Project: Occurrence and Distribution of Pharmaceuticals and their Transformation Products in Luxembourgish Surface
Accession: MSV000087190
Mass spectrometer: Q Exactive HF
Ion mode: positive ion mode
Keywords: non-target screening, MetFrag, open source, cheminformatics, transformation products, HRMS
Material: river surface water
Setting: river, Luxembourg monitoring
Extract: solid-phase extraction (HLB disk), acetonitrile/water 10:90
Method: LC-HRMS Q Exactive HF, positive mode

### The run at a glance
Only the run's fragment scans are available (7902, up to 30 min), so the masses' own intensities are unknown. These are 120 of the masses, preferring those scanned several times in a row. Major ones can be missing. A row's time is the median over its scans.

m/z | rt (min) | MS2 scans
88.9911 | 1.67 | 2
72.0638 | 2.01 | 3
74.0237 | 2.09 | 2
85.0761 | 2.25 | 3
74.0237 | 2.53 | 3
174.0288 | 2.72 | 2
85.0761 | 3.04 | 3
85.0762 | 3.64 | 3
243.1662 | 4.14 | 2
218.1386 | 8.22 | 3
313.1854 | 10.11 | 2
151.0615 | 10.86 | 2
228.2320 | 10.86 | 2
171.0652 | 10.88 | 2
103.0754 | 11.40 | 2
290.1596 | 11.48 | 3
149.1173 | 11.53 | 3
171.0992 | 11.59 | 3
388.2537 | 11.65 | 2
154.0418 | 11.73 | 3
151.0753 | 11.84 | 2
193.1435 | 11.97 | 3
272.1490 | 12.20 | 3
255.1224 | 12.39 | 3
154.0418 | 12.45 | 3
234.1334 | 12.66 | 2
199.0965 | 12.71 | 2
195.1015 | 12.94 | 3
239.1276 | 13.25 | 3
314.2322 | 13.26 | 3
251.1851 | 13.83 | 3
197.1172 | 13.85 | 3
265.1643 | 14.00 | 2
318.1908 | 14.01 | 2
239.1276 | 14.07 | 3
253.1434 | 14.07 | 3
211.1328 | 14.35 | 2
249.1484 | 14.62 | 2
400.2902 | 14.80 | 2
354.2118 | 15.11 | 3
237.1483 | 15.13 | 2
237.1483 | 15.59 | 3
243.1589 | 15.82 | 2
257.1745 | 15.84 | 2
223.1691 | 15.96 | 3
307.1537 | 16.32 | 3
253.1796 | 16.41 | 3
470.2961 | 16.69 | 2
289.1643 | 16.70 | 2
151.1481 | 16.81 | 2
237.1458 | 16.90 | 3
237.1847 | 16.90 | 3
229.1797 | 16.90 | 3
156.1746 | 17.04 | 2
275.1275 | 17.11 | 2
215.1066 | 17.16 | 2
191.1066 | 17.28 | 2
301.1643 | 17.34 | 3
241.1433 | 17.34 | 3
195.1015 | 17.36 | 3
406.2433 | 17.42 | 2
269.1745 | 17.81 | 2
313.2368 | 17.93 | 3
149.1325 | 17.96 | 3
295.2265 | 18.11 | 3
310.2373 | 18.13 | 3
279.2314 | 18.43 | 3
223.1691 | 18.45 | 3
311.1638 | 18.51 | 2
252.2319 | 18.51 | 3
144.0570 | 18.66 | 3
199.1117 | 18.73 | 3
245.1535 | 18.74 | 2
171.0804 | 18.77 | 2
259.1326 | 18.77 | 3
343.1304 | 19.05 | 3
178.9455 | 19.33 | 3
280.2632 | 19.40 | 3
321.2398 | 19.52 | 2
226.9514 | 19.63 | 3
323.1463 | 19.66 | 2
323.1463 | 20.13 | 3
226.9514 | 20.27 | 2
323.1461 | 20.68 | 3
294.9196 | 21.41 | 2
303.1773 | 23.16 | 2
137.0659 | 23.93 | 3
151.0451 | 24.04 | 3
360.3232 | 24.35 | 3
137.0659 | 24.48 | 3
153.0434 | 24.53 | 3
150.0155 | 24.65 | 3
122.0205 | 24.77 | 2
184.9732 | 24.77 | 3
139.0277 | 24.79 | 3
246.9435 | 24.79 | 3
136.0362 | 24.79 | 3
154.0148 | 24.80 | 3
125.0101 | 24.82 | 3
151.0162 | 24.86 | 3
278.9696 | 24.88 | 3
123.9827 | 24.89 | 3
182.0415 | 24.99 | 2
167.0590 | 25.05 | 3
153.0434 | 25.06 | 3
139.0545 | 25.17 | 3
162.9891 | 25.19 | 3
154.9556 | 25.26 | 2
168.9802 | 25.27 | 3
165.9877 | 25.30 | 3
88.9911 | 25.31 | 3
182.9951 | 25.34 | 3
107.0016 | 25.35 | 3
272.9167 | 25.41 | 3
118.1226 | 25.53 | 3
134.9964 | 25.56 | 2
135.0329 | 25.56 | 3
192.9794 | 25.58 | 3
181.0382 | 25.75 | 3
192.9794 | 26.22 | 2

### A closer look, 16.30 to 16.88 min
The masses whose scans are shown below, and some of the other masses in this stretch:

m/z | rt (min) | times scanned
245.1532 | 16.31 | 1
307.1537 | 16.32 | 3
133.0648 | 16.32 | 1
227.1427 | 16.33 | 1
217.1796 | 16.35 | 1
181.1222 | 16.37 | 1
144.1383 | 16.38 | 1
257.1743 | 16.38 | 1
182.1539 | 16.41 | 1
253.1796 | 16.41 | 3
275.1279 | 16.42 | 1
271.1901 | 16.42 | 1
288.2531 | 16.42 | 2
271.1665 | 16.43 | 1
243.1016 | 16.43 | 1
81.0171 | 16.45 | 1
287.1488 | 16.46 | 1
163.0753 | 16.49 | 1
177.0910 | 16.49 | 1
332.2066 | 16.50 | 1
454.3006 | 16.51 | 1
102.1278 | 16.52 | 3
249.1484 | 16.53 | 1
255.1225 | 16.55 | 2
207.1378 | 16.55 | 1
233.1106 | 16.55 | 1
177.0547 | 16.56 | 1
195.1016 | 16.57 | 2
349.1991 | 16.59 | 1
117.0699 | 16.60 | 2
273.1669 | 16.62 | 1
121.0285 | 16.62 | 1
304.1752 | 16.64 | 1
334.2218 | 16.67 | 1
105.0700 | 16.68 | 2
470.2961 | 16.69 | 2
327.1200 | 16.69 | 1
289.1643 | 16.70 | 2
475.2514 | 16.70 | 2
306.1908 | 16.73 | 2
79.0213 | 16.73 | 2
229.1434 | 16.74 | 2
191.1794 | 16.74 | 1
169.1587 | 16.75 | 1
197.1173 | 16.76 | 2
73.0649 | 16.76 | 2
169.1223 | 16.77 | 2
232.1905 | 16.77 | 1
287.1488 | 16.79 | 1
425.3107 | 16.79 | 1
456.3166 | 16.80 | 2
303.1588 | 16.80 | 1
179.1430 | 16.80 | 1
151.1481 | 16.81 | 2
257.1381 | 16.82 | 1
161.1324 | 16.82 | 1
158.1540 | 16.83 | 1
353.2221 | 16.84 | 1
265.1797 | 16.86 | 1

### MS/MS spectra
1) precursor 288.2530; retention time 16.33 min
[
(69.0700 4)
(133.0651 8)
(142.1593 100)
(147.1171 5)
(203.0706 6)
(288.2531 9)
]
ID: The ion is C16H34NO3+.
Peaks:
288.2531: C16H34NO3+ (precursor)
147.1171: C11H15+
142.1593: C9H20N+
69.0700: C5H9+

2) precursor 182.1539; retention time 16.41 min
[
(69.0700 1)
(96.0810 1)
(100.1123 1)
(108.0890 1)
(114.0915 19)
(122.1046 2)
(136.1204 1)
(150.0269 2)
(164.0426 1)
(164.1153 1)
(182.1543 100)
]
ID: Ion C11H20NO+, likely [M+H]+ of C11H19NO; structure open.
Peaks:
182.1543: C11H20NO+ (precursor)
114.0915: C6H12NO+ loss of C5H8
100.1123: C6H14N+ loss of C5H6O
96.0810: C6H10N+ loss of C5H10O
69.0700: C5H9+
Structure candidates for C11H19NO [M+H]+, most likely first:
1-cyclopentylazepan-2-one, O=C1CCCCCN1C1CCCC1 (0.10)
N-cyclopentylcyclopentanecarboxamide, O=C(NC1CCCC1)C1CCCC1 (0.05)
not listed (0.85)

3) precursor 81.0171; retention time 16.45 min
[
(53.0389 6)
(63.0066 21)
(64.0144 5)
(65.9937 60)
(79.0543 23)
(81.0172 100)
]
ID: Precursor loses H2O to 63.0066.

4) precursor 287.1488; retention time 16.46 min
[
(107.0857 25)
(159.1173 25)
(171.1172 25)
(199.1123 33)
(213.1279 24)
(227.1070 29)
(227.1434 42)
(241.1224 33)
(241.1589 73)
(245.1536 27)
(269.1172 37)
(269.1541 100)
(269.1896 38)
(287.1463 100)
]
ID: Best ion formula, uncertain: C14H23O6+. The call may need more than this one scan.

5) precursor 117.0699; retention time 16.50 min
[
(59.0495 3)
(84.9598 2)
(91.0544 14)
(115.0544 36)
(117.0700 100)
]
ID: The ion is C9H9+.

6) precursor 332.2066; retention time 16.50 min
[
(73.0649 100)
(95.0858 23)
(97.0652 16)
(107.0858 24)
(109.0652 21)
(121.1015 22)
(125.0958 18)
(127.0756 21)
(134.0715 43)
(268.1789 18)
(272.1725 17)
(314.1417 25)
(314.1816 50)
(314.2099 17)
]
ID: [M+NH4]+ of C16H26O6; best candidate, uncertain: 2-[2-[2-[2-(2-phenoxyethoxy)ethoxy]ethoxy]ethoxy]ethanol, OCCOCCOCCOCCOCCOc1ccccc1. Likely class: Phenol ethers. This scan alone may not settle the call.
Peaks:
127.0756: C7H11O2+
125.0958: C8H13O+
121.1015: C9H13+
109.0652: C7H9O+
107.0858: C8H11+
97.0652: C6H9O+
95.0858: C7H11+
73.0649: C4H9O+
Structure candidates for C16H26O6 [M+NH4]+, most likely first:
2-[2-[2-[2-(2-phenoxyethoxy)ethoxy]ethoxy]ethoxy]ethanol, OCCOCCOCCOCCOCCOc1ccccc1 (0.69)
not listed (0.31)

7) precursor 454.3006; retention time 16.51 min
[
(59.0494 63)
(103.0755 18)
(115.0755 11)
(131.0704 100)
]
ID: Best ion formula, uncertain: C21H44NO9+.
Peaks:
131.0704: C6H11O3+
115.0755: C6H11O2+
103.0755: C5H11O2+
59.0494: C3H7O+

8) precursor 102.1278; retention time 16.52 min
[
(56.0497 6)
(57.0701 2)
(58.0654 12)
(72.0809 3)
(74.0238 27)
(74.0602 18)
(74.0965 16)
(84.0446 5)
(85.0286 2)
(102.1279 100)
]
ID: Ion C6H16N+, likely [M+H]+ of C6H15N; structure open.

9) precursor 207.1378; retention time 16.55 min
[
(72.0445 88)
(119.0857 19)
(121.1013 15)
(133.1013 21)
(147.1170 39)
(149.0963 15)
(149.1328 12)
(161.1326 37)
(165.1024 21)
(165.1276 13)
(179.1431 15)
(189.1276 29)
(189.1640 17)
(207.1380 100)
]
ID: The ion is C13H19O2+.
Peaks:
207.1380: C13H19O2+ (precursor)
189.1276: C13H17O+ loss of H2O
179.1431: C12H19O+ loss of CO
165.1276: C11H17O+ loss of C2H2O
161.1326: C12H17+ loss of CH2O2
149.1328: C11H17+ loss of C2H2O2
149.0963: C10H13O+ loss of C3H6O
147.1170: C11H15+ loss of C2H4O2
133.1013: C10H13+ loss of C3H6O2
121.1013: C9H13+ loss of C4H6O2
119.0857: C9H11+ loss of C4H8O2

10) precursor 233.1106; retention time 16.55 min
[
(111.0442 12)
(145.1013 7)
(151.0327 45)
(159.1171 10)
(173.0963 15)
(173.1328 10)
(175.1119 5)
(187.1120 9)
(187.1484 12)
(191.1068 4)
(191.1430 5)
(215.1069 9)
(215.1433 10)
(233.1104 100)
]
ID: Best ion formula, uncertain: C13H17N2S+. This scan alone may not settle the call.

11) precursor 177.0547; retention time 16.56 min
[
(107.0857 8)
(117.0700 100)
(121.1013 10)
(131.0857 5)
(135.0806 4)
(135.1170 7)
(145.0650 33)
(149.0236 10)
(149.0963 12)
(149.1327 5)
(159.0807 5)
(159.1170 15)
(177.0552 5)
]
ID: Best ion formula, uncertain: C10H9O3+.
Peaks:
177.0552: C10H9O3+ (precursor)
149.0236: C8H5O3+ loss of C2H4

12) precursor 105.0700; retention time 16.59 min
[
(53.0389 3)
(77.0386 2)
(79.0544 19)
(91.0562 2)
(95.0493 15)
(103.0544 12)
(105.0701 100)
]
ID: The ion is C8H9+.

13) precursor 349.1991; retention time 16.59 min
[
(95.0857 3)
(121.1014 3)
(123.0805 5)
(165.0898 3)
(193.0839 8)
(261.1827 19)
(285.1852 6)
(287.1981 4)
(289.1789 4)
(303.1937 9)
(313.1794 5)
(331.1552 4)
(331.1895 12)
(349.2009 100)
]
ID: Best ion formula, uncertain: C18H30NaO5+.
Peaks:
349.2009: C18H30NaO5+ (precursor)
331.1895: C18H28NaO4+ loss of H2O
303.1937: C17H28NaO3+ loss of CH2O2
289.1789: C16H26NaO3+ loss of C2H4O2
287.1981: C17H28NaO2+ loss of CH2O3
261.1827: C15H26NaO2+ loss of C3H4O3
193.0839: C9H14NaO3+
123.0805: C8H11O+
121.1014: C9H13+
95.0857: C7H11+

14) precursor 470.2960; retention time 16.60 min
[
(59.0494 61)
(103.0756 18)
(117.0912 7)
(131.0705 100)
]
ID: Ion C21H44NO10+, likely [M+NH4]+ of C21H40O10; structure open.
Peaks:
131.0705: C6H11O3+
117.0912: C6H13O2+
103.0756: C5H11O2+
59.0494: C3H7O+

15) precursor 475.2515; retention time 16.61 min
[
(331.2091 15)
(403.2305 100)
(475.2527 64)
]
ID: Appears at about the same time as scan 14, and together they fit one molecule, C21H40O10, as [M+NH4]+ there and [M+Na]+ here. That would make the ion C21H40NaO10+.
Peaks:
475.2527: C21H40NaO10+ (precursor)
403.2305: C18H36NaO8+ loss of C3H4O2
331.2091: C15H32NaO6+

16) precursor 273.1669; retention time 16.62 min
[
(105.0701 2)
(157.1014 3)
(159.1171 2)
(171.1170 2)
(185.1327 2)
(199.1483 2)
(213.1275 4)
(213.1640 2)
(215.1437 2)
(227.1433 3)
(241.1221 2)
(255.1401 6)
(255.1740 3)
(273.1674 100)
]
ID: Low-mass fragments fit 171.1170 C13H15+, 159.1171 C12H15+, 157.1014 C12H13+, 105.0701 C8H9+.

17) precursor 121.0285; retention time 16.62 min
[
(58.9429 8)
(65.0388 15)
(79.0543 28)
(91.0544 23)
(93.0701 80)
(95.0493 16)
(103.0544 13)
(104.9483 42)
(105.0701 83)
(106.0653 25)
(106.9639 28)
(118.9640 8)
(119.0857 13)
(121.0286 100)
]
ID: Best ion formula, uncertain: C7H5O2+.

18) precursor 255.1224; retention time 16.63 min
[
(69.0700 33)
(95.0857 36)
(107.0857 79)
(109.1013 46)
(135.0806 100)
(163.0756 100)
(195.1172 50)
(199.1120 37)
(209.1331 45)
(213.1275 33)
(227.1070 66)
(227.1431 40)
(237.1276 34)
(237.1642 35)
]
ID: Best ion formula, uncertain: C13H19O5+. This scan alone may not settle the call.
Peaks:
163.0756: C10H11O2+ loss of C3H8O3
135.0806: C9H11O+
109.1013: C8H13+
107.0857: C8H11+
95.0857: C7H11+
69.0700: C5H9+

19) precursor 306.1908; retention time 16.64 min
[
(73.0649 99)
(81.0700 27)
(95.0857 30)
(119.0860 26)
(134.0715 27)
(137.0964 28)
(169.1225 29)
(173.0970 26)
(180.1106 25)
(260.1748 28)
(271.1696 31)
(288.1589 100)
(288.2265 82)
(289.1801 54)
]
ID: Low-mass fragments fit 169.1225 C10H17O2+, 137.0964 C9H13O+, 134.0715 C7H8N3+, 119.0860 C9H11+, 95.0857 C7H11+, 81.0700 C6H9+, 73.0649 C4H9O+.

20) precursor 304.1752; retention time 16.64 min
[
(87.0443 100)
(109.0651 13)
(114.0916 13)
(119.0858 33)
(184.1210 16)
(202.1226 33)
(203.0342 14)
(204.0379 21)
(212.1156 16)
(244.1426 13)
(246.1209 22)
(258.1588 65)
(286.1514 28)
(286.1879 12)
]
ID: Best ion formula, uncertain: C14H26NO6+. This scan alone may not settle the call.
Peaks:
202.1226: C13H16NO+
119.0858: C9H11+
109.0651: C7H9O+
87.0443: C4H7O2+

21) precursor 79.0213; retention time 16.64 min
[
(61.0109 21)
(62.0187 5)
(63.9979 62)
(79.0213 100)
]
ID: C2H6OS, seen as [M+H]+; assigned to Dimethyl sulfoxide, C[S+](C)[O-].
Peaks:
79.0213: C2H7OS+ (precursor)
61.0109: C2H5S+ loss of H2O
Structure candidates for C2H6OS [M+H]+, most likely first:
Dimethyl sulfoxide, C[S+](C)[O-] (0.90)
not listed (0.10)

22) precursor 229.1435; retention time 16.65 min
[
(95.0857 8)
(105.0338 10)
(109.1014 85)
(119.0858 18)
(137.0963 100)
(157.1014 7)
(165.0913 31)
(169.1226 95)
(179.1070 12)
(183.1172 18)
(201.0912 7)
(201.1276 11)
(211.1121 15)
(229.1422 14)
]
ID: Ion C12H21O4+, likely [M+H]+ of C12H20O4; structure open.
Peaks:
229.1422: C12H21O4+ (precursor)
179.1070: C11H15O2+
169.1226: C10H17O2+ loss of C2H4O2
165.0913: C10H13O2+
157.1014: C12H13+
137.0963: C9H13O+ loss of C3H8O3
119.0858: C9H11+
109.1014: C8H13+
105.0338: C7H5O+
95.0857: C7H11+

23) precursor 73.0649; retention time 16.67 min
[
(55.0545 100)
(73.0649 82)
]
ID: Ion C4H9O+, likely [M+H]+ of C4H8O; structure open. Likely class: Organooxygen compounds.
Peaks:
73.0649: C4H9O+ (precursor)
55.0545: C4H7+ loss of H2O
Structure candidates for C4H8O [M+H]+, most likely first:
Butanone, CCC(C)=O (0.47)
2-methylpropanal, CC(C)C=O (0.11)
not listed (0.42)

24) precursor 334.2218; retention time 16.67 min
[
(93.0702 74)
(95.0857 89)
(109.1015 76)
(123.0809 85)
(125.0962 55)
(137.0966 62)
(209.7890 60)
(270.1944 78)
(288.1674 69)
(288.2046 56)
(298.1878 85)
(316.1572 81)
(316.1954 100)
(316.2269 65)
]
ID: Best ion formula, uncertain: C16H32NO6+. The call may need more than this one scan.

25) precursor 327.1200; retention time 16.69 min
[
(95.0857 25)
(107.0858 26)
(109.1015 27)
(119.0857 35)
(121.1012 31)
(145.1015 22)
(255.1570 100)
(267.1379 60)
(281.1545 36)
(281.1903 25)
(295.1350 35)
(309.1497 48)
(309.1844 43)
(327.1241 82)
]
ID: Low-mass fragments fit 145.1015 C11H13+, 121.1012 C9H13+, 119.0857 C9H11+, 109.1015 C8H13+, 107.0858 C8H11+, 95.0857 C7H11+.

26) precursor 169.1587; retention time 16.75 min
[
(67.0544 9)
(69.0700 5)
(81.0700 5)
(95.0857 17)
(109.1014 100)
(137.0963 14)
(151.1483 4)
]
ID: Ion C11H21O+, likely [M+H]+ of C11H20O; structure open.
Peaks:
151.1483: C11H19+ loss of H2O
109.1014: C8H13+ loss of C3H8O
95.0857: C7H11+ loss of C4H10O
81.0700: C6H9+ loss of C5H12O
69.0700: C5H9+
67.0544: C5H7+
Structure candidates for C11H20O [M+H]+, most likely first:
undec-8-en-2-one, CCC=CCCCCCC(C)=O (0.28)
6,8-dimethylnon-5-en-2-one, CC(=O)CCC=C(C)CC(C)C (0.16)
9-methyldec-8-en-2-one, CC(=O)CCCCCC=C(C)C (0.11)
4,8-dimethylnon-7-en-2-one, CC(=O)CC(C)CCC=C(C)C (0.06)
6-methyldec-8-en-2-one, CC=CCC(C)CCCC(C)=O (0.06)
not listed (0.33)

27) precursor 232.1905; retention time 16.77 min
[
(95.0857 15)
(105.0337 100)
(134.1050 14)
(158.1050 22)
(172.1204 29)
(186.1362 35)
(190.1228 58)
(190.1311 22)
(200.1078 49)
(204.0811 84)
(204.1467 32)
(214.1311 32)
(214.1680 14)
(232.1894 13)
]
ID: Best ion formula, uncertain: C12H26NO3+. The call may need more than this one scan.

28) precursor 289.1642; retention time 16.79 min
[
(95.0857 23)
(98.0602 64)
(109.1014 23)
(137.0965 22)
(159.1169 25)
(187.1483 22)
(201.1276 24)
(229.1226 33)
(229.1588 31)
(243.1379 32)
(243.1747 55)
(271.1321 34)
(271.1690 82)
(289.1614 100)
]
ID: Best ion formula, uncertain: C14H25O6+. This ion alone may not settle the call.

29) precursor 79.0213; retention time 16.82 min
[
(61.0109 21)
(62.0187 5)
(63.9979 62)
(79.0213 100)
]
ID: C2H6OS, seen as [M+H]+; assigned to Dimethyl sulfoxide, C[S+](C)[O-].
Peaks:
79.0213: C2H7OS+ (precursor)
61.0109: C2H5S+ loss of H2O
Structure candidates for C2H6OS [M+H]+, most likely first:
Dimethyl sulfoxide, C[S+](C)[O-] (0.90)
not listed (0.10)

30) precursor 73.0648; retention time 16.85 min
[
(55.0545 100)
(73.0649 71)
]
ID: Ion C4H9O+, likely [M+H]+ of C4H8O; structure open. Likely class: Organooxygen compounds.
Peaks:
73.0649: C4H9O+ (precursor)
55.0545: C4H7+ loss of H2O
Structure candidates for C4H8O [M+H]+, most likely first:
Butanone, CCC(C)=O (0.47)
2-methylpropanal, CC(C)C=O (0.11)
not listed (0.42)

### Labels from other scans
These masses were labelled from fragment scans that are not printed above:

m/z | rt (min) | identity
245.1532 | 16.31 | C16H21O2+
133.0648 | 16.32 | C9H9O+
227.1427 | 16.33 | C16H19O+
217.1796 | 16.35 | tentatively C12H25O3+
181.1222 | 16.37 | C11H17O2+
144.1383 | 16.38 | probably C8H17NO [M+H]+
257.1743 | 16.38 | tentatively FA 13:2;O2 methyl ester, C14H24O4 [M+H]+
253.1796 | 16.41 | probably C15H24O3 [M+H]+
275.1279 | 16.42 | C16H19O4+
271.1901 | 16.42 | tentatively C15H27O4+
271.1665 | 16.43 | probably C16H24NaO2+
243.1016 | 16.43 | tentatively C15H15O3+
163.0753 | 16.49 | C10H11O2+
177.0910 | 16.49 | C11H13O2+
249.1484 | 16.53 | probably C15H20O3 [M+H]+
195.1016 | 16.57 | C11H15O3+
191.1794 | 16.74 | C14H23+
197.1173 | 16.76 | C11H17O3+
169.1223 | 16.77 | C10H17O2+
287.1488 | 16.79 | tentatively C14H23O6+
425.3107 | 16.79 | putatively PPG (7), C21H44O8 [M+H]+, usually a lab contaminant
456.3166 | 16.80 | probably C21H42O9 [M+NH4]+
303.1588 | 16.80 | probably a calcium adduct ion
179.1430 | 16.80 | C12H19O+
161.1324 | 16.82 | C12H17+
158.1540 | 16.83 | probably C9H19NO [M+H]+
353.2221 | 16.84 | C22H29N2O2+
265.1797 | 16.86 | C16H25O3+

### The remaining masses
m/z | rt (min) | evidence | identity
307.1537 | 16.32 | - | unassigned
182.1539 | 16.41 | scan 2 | probably C11H19NO [M+H]+
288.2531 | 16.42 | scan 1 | C16H34NO3+
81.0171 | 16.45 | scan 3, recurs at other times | unassigned (perhaps background, or a peak's tail)
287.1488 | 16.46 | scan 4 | tentatively C14H23O6+
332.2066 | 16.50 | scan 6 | tentatively 2-[2-[2-[2-(2-phenoxyethoxy)ethoxy]ethoxy]ethoxy]ethanol, C16H26O6 [M+NH4]+, usually a lab contaminant
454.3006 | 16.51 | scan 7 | tentatively C21H44NO9+
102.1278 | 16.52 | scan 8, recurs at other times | probably C6H15N [M+H]+ (perhaps background, or a peak's tail)
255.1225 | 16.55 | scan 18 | tentatively C13H19O5+
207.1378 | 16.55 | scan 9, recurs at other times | C13H19O2+ (perhaps background, or a peak's tail)
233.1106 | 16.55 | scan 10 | tentatively C13H17N2S+
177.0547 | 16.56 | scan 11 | tentatively C10H9O3+
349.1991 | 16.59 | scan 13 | tentatively C18H30NaO5+
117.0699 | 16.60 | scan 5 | probably C9H9+
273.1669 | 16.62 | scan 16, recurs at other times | unassigned (perhaps background, or a peak's tail)
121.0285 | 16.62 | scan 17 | tentatively C7H5O2+
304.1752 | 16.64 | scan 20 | tentatively C14H26NO6+
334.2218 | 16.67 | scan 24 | tentatively C16H32NO6+
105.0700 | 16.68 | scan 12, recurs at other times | probably C8H9+ (perhaps background, or a peak's tail)
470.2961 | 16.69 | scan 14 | probably C21H40O10 [M+NH4]+
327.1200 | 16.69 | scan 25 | unassigned
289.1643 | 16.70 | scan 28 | tentatively C14H25O6+
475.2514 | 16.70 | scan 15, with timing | probably [M+Na]+ of the molecule that gives 470.2961 (C21H40O10)
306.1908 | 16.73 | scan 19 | unassigned
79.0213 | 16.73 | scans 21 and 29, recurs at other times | Dimethyl sulfoxide, C2H6OS [M+H]+, usually a lab contaminant (perhaps background, or a peak's tail)
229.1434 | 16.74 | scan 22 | probably C12H20O4 [M+H]+
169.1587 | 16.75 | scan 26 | probably C11H20O [M+H]+
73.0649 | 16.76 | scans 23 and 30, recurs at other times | probably C4H8O [M+H]+ (perhaps background, or a peak's tail)
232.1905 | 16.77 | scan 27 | tentatively C12H26NO3+
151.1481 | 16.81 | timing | probably [M+H-H2O]+ of the molecule that gives 169.1587 (C11H20O)
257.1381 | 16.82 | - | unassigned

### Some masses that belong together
- At 16.69 min, 2 masses probably come from one molecule, C21H40O10: 470.2961 [M+NH4]+ and 475.2514 [M+Na]+.
- At 16.75 min, 2 masses probably come from one molecule, C11H20O: 169.1587 [M+H]+ and 151.1481 [M+H-H2O]+.